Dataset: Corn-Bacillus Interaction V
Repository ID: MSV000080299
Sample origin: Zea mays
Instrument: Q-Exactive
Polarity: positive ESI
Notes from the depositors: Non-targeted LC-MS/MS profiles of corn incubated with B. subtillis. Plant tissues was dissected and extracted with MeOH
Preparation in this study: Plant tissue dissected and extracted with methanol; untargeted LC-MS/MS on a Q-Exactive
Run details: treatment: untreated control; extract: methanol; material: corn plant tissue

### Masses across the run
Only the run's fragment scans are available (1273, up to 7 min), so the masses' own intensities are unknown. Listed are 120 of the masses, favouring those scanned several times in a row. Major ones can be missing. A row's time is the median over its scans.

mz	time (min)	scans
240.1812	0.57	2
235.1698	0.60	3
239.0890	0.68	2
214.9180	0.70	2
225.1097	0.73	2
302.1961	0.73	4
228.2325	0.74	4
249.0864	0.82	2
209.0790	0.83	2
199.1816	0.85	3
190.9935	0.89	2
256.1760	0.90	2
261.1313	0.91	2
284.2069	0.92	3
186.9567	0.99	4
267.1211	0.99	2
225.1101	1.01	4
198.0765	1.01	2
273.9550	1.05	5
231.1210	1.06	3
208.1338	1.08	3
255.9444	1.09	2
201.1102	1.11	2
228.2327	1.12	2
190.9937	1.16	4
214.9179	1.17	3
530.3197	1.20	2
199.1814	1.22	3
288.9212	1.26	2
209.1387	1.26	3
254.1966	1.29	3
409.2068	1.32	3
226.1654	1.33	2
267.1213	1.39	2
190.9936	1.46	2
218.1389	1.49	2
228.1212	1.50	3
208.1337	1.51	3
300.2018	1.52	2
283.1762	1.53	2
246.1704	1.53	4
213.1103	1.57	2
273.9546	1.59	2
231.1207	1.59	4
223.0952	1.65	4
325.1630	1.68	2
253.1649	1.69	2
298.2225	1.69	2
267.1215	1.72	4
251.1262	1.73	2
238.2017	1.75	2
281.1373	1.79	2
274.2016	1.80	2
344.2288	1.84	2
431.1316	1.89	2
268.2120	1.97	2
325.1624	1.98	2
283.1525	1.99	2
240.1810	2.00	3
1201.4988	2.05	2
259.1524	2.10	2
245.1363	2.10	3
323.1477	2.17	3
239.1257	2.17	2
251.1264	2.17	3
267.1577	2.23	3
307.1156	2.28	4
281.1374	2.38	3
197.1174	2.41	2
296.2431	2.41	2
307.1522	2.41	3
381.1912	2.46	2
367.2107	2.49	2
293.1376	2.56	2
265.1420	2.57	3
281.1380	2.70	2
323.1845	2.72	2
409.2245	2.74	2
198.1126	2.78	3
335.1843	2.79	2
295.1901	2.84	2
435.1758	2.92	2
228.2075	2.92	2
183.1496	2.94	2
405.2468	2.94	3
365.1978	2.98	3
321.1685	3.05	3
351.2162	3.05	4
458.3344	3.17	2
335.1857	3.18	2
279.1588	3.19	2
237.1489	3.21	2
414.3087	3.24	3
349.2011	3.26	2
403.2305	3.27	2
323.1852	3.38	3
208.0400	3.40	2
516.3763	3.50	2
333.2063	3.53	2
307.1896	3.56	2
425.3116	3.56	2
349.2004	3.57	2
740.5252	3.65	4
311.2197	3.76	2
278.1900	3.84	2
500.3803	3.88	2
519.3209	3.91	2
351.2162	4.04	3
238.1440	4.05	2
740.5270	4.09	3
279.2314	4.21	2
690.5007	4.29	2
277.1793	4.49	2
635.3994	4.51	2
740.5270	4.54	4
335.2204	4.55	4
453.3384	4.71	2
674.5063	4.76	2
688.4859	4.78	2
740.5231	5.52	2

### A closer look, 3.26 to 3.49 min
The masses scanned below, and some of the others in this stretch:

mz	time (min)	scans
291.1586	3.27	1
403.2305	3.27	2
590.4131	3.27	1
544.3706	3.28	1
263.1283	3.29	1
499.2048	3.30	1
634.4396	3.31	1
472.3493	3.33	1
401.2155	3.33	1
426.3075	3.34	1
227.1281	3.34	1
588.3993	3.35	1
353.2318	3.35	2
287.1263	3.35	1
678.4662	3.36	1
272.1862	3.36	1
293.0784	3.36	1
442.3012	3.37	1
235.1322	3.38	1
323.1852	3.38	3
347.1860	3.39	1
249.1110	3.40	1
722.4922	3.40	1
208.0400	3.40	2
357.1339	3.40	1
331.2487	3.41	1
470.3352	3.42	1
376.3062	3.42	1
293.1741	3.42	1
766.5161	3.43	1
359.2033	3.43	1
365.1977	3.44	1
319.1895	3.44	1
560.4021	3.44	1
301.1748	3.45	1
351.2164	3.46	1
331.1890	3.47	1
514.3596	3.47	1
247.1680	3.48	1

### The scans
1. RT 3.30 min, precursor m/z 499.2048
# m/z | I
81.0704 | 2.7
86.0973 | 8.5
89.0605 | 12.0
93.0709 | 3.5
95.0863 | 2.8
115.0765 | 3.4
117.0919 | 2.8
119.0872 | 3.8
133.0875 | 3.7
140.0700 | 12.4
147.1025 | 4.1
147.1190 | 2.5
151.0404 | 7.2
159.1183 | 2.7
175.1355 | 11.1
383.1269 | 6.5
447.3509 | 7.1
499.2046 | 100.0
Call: By mass alone: 117.0919 C6H13O2+, 115.0765 C6H11O2+, 95.0863 C7H11+, 93.0709 C7H9+, 89.0605 C4H9O2+, 86.0973 C5H12N+, 81.0704 C6H9+. No formula scored well. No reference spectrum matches.

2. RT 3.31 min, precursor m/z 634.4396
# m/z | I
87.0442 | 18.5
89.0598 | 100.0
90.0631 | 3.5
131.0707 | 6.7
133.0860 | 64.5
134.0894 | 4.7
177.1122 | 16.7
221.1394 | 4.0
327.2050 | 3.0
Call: Best ion formula, uncertain: C29H64NO13+.
Structure candidates for C29H60O13 [M+NH4]+, most likely first: CC(CO)OCC(C)OCC(C)OCC(C)OCC(C)OCCOCCOCCOCCOCCOCCOCCO (in silico): 13%; CCC(C)COCCOCCOCCOCCOCCOCCOCCOCCOCCOCCOCCOCCO: 4%; other: 83%
Annotated peaks: 87.0442 = C4H7O2+; 89.0598 = C4H9O2+; 131.0707 = C6H11O3+; 133.0860 = C6H13O3+; 177.1122 = C8H17O4+

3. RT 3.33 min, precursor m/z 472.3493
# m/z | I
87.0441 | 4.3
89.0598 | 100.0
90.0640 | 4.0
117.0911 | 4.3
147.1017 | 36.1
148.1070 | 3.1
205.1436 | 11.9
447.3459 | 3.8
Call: Ion C22H50NO9+, likely [M+NH4]+ of C22H46O9; structure open. Likely class: Organooxygen compounds.
Structure candidates for C22H46O9 [M+NH4]+, most likely first: CC(CO)OCC(C)OCC(C)OCC(C)OCC(C)OCC(C)OCCOCCO (in silico): 14%; other: 86%
Annotated peaks: 87.0441 = C4H7O2+; 89.0598 = C4H9O2+; 117.0911 = C6H13O2+; 147.1017 = C7H15O3+; 205.1436 = C10H21O4+

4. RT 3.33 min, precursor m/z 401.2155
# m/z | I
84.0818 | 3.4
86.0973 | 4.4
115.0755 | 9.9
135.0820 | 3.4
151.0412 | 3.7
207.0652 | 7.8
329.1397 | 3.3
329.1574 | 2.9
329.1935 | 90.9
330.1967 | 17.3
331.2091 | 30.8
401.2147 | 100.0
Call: Best ion formula, uncertain: C18H34NaO8+.
Annotated peaks: 115.0755 = C6H11O2+; 207.0652 = C11H11O4+; 401.2147 = C18H34NaO8+ precursor

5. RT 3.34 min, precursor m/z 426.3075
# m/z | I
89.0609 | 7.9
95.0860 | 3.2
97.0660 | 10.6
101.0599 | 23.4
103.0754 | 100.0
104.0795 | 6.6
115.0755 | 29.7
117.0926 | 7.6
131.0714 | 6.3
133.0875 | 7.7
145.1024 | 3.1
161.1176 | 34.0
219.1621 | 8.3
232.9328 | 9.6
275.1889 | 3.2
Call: By mass alone: 97.0660 C6H9O+, 89.0609 C4H9O2+. Ranked ion formulas (unconfirmed): C20H44NO8+, score 0.34. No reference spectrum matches.

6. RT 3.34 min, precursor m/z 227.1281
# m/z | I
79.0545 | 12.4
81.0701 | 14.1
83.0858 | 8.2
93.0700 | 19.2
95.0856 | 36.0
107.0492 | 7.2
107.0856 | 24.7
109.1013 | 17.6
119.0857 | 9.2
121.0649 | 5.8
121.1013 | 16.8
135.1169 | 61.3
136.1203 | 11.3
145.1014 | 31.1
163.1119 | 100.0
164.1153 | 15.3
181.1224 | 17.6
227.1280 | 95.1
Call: Ion C12H19O4+, likely [M+H]+ of C12H18O4; structure open.
Annotated peaks: 79.0545 = C6H7+; 81.0701 = C6H9+; 83.0858 = C6H11+; 93.0700 = C7H9+; 95.0856 = C7H11+; 107.0492 = C7H7O+; 107.0856 = C8H11+; 109.1013 = C8H13+; 119.0857 = C9H11+; 121.0649 = C8H9O+; 121.1013 = C9H13+; 135.1169 = C10H15+; 145.1014 = C11H13+; 163.1119 = C11H15O+; 181.1224 = C11H17O2+; 227.1280 = C12H19O4+ precursor

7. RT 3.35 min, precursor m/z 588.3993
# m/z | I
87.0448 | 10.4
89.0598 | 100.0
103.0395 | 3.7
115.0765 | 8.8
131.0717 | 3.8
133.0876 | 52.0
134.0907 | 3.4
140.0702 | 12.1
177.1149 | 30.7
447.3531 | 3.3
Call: The ion is C27H58NO12+.
Annotated peaks: 87.0448 = C4H7O2+; 89.0598 = C4H9O2+; 115.0765 = C6H11O2+

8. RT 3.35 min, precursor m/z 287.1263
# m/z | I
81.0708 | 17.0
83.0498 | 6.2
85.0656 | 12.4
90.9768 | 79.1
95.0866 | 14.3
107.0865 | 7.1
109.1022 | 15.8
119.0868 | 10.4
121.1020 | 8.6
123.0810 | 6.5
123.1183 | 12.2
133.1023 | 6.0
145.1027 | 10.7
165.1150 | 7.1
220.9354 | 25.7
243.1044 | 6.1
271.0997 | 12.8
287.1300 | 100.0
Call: By mass alone: 133.1023 C10H13+, 121.1020 C9H13+, 119.0868 C9H11+, 109.1022 C8H13+, 107.0865 C8H11+, 95.0866 C7H11+, 85.0656 C5H9O+, 81.0708 C6H9+. No formula scored well. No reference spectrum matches.

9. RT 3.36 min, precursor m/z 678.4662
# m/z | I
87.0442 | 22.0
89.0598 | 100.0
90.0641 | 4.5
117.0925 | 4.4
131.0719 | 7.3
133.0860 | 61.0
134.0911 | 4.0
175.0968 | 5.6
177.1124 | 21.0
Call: Ion C31H68NO14+, likely [M+NH4]+ of C31H64O14; structure open. Likely class: Organooxygen compounds. A better scan would help confirm this.
Annotated peaks: 87.0442 = C4H7O2+; 89.0598 = C4H9O2+; 133.0860 = C6H13O3+; 175.0968 = C8H15O4+; 177.1124 = C8H17O4+

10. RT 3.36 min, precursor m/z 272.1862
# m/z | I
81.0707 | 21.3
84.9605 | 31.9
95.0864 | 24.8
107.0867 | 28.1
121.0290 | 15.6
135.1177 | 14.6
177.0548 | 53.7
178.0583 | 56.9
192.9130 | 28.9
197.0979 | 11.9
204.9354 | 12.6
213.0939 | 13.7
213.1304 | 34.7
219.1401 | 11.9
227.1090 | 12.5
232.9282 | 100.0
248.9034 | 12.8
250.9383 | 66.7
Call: Ion C14H26NO4+, likely [M+NH4]+ of C14H22O4; structure open. Some main peaks are unassigned, so the spectrum may be mixed.

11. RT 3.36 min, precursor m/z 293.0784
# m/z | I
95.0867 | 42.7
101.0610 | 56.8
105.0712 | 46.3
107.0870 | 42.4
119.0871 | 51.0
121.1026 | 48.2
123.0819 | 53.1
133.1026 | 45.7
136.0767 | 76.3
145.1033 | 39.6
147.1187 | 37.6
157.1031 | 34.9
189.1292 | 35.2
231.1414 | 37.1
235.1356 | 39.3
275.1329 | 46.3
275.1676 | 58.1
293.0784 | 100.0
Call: Best ion formula, uncertain: C16H14NaO4+. A better scan would help confirm this.

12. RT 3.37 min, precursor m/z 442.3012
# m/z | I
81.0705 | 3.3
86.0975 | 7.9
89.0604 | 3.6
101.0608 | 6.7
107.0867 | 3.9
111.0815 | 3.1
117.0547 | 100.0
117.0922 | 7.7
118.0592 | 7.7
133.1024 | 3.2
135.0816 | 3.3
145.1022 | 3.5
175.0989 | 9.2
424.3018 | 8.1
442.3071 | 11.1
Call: By mass alone: 117.0922 C6H13O2+, 117.0547 C5H9O3+, 101.0608 C5H9O2+, 86.0975 C5H12N+. Ranked ion formulas (unconfirmed): C20H44NO9+, score 0.49. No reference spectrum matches.

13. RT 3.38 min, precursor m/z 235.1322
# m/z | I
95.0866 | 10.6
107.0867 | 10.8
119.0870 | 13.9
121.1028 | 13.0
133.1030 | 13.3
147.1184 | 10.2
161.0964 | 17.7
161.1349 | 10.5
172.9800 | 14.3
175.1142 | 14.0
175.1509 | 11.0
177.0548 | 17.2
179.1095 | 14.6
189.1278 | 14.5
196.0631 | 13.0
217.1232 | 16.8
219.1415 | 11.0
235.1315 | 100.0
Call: The ion is C14H19O3+.

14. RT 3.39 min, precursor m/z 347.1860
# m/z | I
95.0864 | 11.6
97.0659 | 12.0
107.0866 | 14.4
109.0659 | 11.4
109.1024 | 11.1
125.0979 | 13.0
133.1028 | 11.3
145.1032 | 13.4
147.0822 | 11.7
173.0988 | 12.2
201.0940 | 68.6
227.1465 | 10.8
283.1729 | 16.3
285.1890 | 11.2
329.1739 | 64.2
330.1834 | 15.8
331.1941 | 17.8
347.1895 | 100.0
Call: Precursor loses H2O to 329.1739. By mass alone: 109.1024 C8H13+, 109.0659 C7H9O+, 107.0866 C8H11+, 97.0659 C6H9O+, 95.0864 C7H11+. No formula scored well. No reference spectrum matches.

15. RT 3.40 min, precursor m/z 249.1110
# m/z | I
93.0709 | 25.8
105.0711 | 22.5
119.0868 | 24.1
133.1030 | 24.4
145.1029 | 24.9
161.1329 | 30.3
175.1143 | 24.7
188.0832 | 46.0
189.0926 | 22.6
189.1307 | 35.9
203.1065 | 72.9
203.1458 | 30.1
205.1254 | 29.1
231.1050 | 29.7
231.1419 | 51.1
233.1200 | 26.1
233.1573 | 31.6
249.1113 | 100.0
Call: Comes out with scan 6, and the two masses fit one molecule, C12H18O4, as [M+H]+ there and [M+Na]+ here. That would make the ion C12H18NaO4+.

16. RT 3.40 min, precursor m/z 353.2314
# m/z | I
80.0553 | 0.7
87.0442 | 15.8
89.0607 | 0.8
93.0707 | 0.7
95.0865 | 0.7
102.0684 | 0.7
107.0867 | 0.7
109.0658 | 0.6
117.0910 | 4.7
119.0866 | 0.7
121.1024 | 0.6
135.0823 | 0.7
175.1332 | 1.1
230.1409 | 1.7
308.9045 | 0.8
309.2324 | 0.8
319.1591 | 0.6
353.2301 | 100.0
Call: Best ion formula, uncertain: C20H33O5+. A better scan would help confirm this.
Annotated peaks: 87.0442 = C4H7O2+; 93.0707 = C7H9+; 95.0865 = C7H11+; 107.0867 = C8H11+; 117.0910 = C6H13O2+; 119.0866 = C9H11+; 175.1332 = C9H19O3+; 353.2301 = C20H33O5+ precursor

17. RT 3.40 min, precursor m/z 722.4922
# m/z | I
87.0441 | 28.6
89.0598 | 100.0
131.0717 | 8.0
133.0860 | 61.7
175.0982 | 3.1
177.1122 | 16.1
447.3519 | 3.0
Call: By mass alone: 89.0598 C4H9O2+, 87.0441 C4H7O2+. No formula scored well. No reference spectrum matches.

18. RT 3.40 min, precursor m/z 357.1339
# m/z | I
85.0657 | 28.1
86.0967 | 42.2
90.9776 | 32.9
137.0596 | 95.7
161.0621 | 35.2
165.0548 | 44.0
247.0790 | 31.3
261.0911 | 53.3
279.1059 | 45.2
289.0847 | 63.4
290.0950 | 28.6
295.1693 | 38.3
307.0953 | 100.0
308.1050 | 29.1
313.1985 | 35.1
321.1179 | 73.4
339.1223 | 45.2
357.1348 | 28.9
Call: Precursor loses H2O to 339.1223. By mass alone: 86.0967 C5H12N+, 85.0657 C5H9O+. No formula scored well. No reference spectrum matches.

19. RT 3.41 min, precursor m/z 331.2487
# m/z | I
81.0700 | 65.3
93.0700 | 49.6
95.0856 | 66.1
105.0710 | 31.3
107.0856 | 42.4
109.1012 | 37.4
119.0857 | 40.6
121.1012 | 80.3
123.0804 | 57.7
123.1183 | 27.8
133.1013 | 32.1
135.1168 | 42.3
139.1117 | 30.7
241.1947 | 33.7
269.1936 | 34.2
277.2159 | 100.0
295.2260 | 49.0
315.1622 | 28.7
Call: Precursor loses 2 H2O to 295.2260, 3 H2O to 277.2159. By mass alone: 121.1012 C9H13+, 119.0857 C9H11+, 109.1012 C8H13+, 107.0856 C8H11+, 105.0710 C8H9+, 95.0856 C7H11+, 93.0700 C7H9+, 81.0700 C6H9+. No formula scored well. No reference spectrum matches.

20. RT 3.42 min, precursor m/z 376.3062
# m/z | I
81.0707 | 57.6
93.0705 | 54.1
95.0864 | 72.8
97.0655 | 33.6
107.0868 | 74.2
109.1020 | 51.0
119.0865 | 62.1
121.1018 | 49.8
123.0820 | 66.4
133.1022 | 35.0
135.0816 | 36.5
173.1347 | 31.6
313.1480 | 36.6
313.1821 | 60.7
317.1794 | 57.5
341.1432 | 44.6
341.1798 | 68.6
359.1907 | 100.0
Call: Best ion formula, uncertain: C20H42NO5+.
Annotated peaks: 81.0707 = C6H9+; 93.0705 = C7H9+; 95.0864 = C7H11+; 97.0655 = C6H9O+; 107.0868 = C8H11+; 109.1020 = C8H13+; 119.0865 = C9H11+; 121.1018 = C9H13+; 133.1022 = C10H13+; 135.0816 = C9H11O+

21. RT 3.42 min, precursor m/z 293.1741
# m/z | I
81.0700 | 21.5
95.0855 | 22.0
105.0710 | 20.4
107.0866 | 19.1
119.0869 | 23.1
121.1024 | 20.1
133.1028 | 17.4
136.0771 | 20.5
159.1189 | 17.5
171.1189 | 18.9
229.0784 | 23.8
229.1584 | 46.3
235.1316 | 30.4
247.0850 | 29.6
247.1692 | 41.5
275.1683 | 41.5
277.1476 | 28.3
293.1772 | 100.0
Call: Ion C17H25O4+, likely [M+H]+ of C17H24O4; structure open.
Annotated peaks: 81.0700 = C6H9+; 95.0855 = C7H11+; 105.0710 = C8H9+; 107.0866 = C8H11+; 119.0869 = C9H11+; 121.1024 = C9H13+; 229.1584 = C16H21O+; 235.1316 = C14H19O3+; 247.1692 = C16H23O2+; 293.1772 = C17H25O4+ precursor

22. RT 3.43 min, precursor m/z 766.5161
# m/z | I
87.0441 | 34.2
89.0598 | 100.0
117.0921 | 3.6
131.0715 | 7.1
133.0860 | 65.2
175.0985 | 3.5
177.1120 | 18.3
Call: Ion C35H76NO16+, likely [M+NH4]+ of C35H72O16; structure open.
Annotated peaks: 87.0441 = C4H7O2+; 89.0598 = C4H9O2+; 131.0715 = C6H11O3+; 133.0860 = C6H13O3+; 177.1120 = C8H17O4+

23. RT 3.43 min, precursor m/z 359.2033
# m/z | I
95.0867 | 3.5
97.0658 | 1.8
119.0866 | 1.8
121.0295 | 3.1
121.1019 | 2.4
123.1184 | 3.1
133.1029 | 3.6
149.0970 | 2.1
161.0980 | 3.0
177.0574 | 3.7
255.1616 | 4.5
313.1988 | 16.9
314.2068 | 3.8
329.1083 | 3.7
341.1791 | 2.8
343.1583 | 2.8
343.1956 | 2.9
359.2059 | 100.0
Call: Precursor loses CH2O2 to 313.1988. By mass alone: 149.0970 C10H13O+, 121.1019 C9H13+, 119.0866 C9H11+, 97.0658 C6H9O+, 95.0867 C7H11+. No formula scored well. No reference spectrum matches.

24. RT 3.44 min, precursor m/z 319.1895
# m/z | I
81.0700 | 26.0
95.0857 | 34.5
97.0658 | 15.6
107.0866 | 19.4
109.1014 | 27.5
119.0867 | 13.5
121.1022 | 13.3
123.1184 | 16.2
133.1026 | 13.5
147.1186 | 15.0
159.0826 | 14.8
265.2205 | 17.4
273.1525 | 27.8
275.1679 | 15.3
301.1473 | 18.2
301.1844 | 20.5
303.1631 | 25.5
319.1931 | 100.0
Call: Best ion formula, uncertain: C19H27O4+.

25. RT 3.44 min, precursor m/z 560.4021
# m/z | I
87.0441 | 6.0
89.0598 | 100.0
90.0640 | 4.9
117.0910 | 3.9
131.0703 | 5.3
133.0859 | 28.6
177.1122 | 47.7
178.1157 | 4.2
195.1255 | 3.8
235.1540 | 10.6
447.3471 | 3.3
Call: Ion C26H58NO11+, likely [M+NH4]+ of C26H54O11; structure open. Likely class: Organooxygen compounds.
Structure candidates for C26H54O11 [M+NH4]+, most likely first: CC(CO)OCC(C)OCC(C)OCC(C)OCC(C)OCC(C)OCCOCCOCCOCCO (in silico): 12%; CC(O)COC(C)COC(C)COC(C)COC(C)COC(C)COCCOCCOCCOCCO (in silico): 4%; other: 84%
Annotated peaks: 87.0441 = C4H7O2+; 89.0598 = C4H9O2+; 131.0703 = C6H11O3+; 133.0859 = C6H13O3+; 177.1122 = C8H17O4+; 235.1540 = C11H23O5+

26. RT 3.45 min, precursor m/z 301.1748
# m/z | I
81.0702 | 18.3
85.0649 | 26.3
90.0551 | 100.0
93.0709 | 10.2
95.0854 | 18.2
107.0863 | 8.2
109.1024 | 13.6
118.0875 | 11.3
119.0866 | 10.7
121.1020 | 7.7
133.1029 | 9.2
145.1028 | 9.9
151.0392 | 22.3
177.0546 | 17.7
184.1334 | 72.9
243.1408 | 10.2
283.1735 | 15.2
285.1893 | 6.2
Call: Best ion formula, uncertain: C14H25N2O5+. This spectrum alone may not be enough to confirm it.
Annotated peaks: 81.0702 = C6H9+; 85.0649 = C5H9O+; 90.0551 = C3H8NO2+; 93.0709 = C7H9+; 95.0854 = C7H11+; 107.0863 = C8H11+; 109.1024 = C8H13+; 118.0875 = C5H12NO2+; 119.0866 = C9H11+; 121.1020 = C9H13+; 151.0392 = C8H7O3+; 184.1334 = C10H18NO2+

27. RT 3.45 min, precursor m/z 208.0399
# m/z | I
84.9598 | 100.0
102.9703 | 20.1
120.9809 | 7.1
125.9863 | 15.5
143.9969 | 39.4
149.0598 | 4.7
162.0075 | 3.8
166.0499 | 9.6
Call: Reads as calcium adduct ion (CaC7H10N3O2+).

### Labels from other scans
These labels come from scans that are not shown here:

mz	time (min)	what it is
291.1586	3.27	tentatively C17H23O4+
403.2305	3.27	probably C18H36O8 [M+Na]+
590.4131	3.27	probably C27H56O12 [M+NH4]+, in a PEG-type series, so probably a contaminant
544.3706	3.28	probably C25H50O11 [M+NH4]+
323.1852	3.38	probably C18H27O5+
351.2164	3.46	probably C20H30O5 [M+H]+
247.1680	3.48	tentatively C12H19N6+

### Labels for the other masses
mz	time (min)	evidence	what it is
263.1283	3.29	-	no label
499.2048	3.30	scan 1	no label
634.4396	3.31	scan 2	tentatively C29H64NO13+, in a PEG-type series, so probably a contaminant
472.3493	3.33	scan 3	probably C22H46O9 [M+NH4]+, in a PEG-type series, so probably a contaminant
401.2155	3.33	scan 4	tentatively C18H34NaO8+
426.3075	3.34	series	likely an ethoxylated polymer, in a series with steps of C2H4O
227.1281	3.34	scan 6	probably C12H18O4 [M+H]+
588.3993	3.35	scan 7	C27H58NO12+
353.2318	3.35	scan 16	tentatively C20H33O5+
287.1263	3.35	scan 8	no label
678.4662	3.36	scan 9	probably C31H64O14 [M+NH4]+, in a PEG-type series, so probably a contaminant
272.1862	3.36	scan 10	probably C14H22O4 [M+NH4]+ (the spectrum may be mixed)
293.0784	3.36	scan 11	tentatively C16H14NaO4+
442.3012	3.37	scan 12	no label
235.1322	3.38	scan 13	probably C14H19O3+
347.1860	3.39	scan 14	no label
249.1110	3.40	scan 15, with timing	probably [M+Na]+ of the molecule that gives 227.1281 (C12H18O4)
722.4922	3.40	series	likely an ethoxylated polymer, in a series with steps of C2H4O
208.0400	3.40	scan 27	probably a calcium adduct ion
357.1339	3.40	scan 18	no label
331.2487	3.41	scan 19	no label
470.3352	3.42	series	likely an ethoxylated polymer, in a series with steps of C2H4O
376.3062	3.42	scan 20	tentatively C20H42NO5+
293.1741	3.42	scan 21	probably C17H24O4 [M+H]+
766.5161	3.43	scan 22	probably C35H72O16 [M+NH4]+, in a PEG-type series, so probably a contaminant
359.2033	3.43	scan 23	no label
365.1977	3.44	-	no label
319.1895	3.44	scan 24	tentatively C19H27O4+
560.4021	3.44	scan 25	probably C26H54O11 [M+NH4]+, in a PEG-type series, so probably a contaminant
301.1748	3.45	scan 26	tentatively C14H25N2O5+
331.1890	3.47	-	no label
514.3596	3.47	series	likely an ethoxylated polymer, in a series with steps of C2H4O

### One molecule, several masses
- At 3.34 min, 2 masses probably come from one molecule, C12H18O4: 227.1281 [M+H]+ and 249.1110 [M+Na]+.